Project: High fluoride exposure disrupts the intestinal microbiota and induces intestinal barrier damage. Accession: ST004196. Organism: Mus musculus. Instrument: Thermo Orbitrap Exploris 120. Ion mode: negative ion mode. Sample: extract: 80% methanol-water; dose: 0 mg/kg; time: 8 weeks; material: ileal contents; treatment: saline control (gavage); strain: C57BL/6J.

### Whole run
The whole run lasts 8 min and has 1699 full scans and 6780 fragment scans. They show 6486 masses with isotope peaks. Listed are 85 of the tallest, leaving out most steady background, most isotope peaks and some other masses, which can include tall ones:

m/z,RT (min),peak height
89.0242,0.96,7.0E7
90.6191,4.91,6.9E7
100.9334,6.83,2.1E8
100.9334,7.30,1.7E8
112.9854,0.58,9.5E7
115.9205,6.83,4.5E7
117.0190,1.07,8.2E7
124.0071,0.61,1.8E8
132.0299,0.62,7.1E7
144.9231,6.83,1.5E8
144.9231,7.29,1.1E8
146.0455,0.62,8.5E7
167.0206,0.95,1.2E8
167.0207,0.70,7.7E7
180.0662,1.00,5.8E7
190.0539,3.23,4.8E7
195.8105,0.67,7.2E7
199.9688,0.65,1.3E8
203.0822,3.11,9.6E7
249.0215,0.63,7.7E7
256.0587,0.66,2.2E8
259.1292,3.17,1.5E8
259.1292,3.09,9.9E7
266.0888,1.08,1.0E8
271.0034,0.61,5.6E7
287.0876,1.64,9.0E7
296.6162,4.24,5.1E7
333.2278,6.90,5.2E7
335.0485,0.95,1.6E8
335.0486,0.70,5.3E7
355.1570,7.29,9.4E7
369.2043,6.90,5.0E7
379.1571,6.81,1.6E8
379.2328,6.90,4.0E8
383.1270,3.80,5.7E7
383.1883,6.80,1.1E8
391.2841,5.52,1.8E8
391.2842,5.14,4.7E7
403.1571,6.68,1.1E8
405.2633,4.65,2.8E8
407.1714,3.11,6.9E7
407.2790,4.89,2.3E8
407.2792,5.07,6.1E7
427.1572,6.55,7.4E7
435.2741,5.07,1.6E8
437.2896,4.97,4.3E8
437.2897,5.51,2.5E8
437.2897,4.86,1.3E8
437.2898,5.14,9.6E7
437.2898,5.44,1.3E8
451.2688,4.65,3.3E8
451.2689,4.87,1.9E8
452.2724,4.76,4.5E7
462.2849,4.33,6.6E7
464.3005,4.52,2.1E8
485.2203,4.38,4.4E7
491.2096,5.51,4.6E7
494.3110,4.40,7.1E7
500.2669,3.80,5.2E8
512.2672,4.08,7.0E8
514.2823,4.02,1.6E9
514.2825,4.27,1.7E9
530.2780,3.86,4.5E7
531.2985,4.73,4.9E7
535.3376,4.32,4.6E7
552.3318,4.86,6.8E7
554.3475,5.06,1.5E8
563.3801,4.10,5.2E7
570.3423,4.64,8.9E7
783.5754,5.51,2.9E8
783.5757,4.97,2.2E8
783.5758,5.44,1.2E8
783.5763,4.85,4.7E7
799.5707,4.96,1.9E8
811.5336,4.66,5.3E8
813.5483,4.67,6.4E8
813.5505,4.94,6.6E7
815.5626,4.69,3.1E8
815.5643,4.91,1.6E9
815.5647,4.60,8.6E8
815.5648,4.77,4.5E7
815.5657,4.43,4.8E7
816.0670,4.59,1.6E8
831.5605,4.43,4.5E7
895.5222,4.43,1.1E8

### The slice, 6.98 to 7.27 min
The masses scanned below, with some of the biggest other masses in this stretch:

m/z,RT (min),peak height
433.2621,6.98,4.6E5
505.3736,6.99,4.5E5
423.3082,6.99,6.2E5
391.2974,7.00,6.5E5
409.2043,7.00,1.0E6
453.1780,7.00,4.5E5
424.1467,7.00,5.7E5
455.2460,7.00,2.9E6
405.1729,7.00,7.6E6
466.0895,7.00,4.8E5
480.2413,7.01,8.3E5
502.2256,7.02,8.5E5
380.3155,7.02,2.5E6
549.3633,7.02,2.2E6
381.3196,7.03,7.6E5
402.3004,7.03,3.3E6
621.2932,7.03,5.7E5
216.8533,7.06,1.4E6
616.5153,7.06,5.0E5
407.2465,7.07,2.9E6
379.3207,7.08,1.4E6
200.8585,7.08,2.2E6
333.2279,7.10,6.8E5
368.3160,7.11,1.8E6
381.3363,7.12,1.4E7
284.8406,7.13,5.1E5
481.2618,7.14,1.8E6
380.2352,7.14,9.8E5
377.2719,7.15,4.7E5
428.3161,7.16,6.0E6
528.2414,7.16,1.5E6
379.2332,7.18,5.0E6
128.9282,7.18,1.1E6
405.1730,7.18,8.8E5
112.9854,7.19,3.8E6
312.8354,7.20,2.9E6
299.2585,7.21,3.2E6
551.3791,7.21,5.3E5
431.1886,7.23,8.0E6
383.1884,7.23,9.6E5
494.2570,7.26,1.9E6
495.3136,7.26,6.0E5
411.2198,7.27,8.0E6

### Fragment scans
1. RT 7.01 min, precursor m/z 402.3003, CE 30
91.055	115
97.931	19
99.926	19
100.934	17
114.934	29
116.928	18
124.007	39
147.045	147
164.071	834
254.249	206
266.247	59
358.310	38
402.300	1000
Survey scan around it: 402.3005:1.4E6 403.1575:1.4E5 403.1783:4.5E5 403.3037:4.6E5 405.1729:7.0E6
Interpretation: Phe-C16:0, CCCCCCCCCCCCCCCC(=O)NC(Cc1ccccc1)C(=O)O or a close isomer (C25H41NO3, [M-H]-). Class: Carboxylic acids and derivatives.
Peak formulas, by exact mass:
- 91.055 C7H7-
- 147.045 C9H7O2-
- 164.071 C9H10NO2-
- 254.249 C16H32NO- (loss of C9H8O2)
- 402.300 C25H40NO3- precursor

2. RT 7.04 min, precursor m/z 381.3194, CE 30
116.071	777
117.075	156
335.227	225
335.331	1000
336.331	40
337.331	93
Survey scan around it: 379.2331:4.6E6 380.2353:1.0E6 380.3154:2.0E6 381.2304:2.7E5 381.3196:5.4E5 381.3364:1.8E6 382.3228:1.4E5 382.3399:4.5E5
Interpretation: Composition C23H42NO3-; not identified further. What was isolated is the M+1 isotope of that ion. The spectrum may be mixed.

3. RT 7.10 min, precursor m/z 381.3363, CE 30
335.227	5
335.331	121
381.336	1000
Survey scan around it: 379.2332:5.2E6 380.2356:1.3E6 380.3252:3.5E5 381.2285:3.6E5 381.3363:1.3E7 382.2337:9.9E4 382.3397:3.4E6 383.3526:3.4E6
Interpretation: Composition C24H45O3-; not identified further.
Peak formulas, by exact mass:
- 335.331 C23H43O- (loss of CH2O2)
- 381.336 C24H45O3- precursor

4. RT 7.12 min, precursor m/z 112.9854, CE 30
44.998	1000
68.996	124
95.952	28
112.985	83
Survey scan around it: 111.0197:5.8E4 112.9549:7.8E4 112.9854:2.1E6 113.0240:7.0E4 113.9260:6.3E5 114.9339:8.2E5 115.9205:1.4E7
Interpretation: Ion formula probably C2F3O2-. Some main peaks are unassigned, so the spectrum may be mixed.

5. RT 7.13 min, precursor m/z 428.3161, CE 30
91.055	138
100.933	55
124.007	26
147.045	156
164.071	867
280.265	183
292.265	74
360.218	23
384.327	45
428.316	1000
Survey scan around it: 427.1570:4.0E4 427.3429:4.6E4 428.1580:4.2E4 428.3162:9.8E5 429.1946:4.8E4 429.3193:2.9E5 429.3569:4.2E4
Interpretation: A weak lead: FA 18:1 amide of phenylalanine, C27H43NO3, [M-H]-.
Peak formulas, by exact mass:
- 91.055 C7H7-
- 147.045 C9H7O2-
- 164.071 C9H10NO2-
- 280.265 C18H34NO- (loss of C9H8O2)
- 384.327 C26H42NO- (loss of CO2)
- 428.316 C27H42NO3- precursor

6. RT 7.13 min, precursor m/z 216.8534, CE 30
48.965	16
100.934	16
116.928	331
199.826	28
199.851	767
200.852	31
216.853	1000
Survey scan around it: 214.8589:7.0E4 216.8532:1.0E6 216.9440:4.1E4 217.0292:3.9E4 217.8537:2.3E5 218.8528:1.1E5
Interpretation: Reads as inorganic or metal-containing ion.

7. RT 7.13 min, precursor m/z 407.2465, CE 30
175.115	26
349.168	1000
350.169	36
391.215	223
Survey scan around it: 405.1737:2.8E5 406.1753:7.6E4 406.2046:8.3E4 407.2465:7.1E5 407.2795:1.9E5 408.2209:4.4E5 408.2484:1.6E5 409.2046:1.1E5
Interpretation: Formula candidates: C20H39O6S- 0.35. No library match.

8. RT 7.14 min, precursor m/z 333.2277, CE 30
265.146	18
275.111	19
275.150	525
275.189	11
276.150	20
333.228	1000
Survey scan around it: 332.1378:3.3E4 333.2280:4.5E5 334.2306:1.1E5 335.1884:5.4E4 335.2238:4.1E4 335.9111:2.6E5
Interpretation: Composition C17H33O6-; not identified further. This scan alone may not settle the call.
Peak formulas, by exact mass:
- 275.150 C13H23O6- (loss of C4H10)
- 333.228 C17H33O6- precursor

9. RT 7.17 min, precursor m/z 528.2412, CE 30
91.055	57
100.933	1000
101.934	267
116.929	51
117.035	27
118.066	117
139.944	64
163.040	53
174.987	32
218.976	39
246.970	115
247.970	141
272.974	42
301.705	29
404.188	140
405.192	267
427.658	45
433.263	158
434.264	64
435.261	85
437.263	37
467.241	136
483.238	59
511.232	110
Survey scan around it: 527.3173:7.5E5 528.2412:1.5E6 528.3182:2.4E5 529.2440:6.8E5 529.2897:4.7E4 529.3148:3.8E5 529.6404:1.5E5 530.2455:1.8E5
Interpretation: No formula scored well. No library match.

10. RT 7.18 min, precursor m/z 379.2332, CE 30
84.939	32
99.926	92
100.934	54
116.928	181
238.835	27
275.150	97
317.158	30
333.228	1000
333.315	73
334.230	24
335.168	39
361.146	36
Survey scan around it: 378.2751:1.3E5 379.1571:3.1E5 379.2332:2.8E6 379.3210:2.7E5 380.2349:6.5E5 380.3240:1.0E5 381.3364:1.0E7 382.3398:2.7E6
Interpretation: Ion formula probably C18H35O8-. This ion alone may not settle the call.
Peak formulas, by exact mass:
- 275.150 C13H23O6- (loss of C5H12O2)
- 333.228 C17H33O6- (loss of CH2O2)

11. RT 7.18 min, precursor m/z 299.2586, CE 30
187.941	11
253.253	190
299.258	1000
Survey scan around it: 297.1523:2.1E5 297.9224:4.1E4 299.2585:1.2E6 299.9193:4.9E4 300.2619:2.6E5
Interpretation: Composition C18H35O3-; not identified further. This scan alone may not settle the call.
Peak formulas, by exact mass:
- 253.253 C17H33O- (loss of CH2O2)
- 299.258 C18H35O3- precursor

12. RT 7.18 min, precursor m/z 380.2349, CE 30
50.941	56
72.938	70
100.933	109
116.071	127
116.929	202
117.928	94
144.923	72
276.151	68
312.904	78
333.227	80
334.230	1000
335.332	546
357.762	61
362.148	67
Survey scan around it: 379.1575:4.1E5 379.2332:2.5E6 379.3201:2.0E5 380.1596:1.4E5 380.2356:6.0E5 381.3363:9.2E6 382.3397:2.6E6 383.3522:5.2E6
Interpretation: Precursor loses CH2O2 to 334.230. No formula scored well. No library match.

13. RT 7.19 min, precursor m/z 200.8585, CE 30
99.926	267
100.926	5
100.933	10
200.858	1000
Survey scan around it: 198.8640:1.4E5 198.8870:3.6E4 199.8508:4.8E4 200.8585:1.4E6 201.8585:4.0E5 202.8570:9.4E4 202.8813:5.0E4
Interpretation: Reads as inorganic or metal-containing ion. This scan alone may not settle the call.

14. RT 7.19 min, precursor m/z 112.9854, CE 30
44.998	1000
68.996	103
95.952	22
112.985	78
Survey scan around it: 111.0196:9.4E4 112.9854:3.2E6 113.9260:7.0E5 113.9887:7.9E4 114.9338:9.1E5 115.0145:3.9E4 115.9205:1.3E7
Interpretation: Ion formula probably C2F3O2-. Some main peaks are unassigned, so the spectrum may be mixed.

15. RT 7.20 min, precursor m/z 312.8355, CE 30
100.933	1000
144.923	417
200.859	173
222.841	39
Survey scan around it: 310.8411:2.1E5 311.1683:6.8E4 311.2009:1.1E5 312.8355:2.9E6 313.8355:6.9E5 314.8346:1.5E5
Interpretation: Reads as inorganic or metal-containing ion.

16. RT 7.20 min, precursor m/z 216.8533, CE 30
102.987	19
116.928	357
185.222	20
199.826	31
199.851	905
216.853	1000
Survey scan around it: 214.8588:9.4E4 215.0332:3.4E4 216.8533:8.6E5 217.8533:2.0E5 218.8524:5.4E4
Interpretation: Reads as inorganic or metal-containing ion.

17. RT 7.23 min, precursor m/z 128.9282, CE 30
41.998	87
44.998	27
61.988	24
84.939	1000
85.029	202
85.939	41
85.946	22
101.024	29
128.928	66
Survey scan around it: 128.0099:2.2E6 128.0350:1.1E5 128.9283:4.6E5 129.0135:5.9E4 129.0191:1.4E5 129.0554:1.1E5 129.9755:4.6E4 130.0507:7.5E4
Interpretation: Reads as inorganic or metal-containing ion.

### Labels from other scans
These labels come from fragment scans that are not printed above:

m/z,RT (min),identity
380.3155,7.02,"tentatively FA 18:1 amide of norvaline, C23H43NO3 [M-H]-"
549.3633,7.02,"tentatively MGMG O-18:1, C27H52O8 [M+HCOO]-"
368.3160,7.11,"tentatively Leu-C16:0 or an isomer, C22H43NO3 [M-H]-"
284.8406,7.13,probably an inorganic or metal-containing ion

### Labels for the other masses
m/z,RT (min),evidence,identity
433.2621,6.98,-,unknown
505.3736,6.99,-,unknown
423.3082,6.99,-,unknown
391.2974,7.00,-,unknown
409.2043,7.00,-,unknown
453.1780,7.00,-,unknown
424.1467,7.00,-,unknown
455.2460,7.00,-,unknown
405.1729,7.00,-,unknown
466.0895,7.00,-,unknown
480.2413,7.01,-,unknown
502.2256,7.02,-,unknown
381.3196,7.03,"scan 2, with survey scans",probably an isotope peak of 379.3207
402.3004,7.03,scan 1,"Phe-C16:0 or an isomer, C25H41NO3 [M-H]-"
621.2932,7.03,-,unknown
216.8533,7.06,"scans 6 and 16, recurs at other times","probably an inorganic or metal-containing ion (perhaps background, or a peak's tail)"
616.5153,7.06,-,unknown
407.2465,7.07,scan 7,unknown
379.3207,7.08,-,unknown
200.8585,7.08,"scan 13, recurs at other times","probably an inorganic or metal-containing ion (perhaps background, or a peak's tail)"
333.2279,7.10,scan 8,probably C17H33O6-
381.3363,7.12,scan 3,C24H45O3-
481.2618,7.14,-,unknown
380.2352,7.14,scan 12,unknown
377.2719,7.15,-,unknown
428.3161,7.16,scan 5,"tentatively FA 18:1 amide of phenylalanine, C27H43NO3 [M-H]-"
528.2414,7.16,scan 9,unknown
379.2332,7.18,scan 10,tentatively C18H35O8-
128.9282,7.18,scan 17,probably an inorganic or metal-containing ion
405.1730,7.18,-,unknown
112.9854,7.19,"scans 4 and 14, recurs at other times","tentatively C2F3O2- (the spectrum may be mixed) (perhaps background, or a peak's tail)"
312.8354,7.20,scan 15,probably an inorganic or metal-containing ion
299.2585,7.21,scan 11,probably C18H35O3-
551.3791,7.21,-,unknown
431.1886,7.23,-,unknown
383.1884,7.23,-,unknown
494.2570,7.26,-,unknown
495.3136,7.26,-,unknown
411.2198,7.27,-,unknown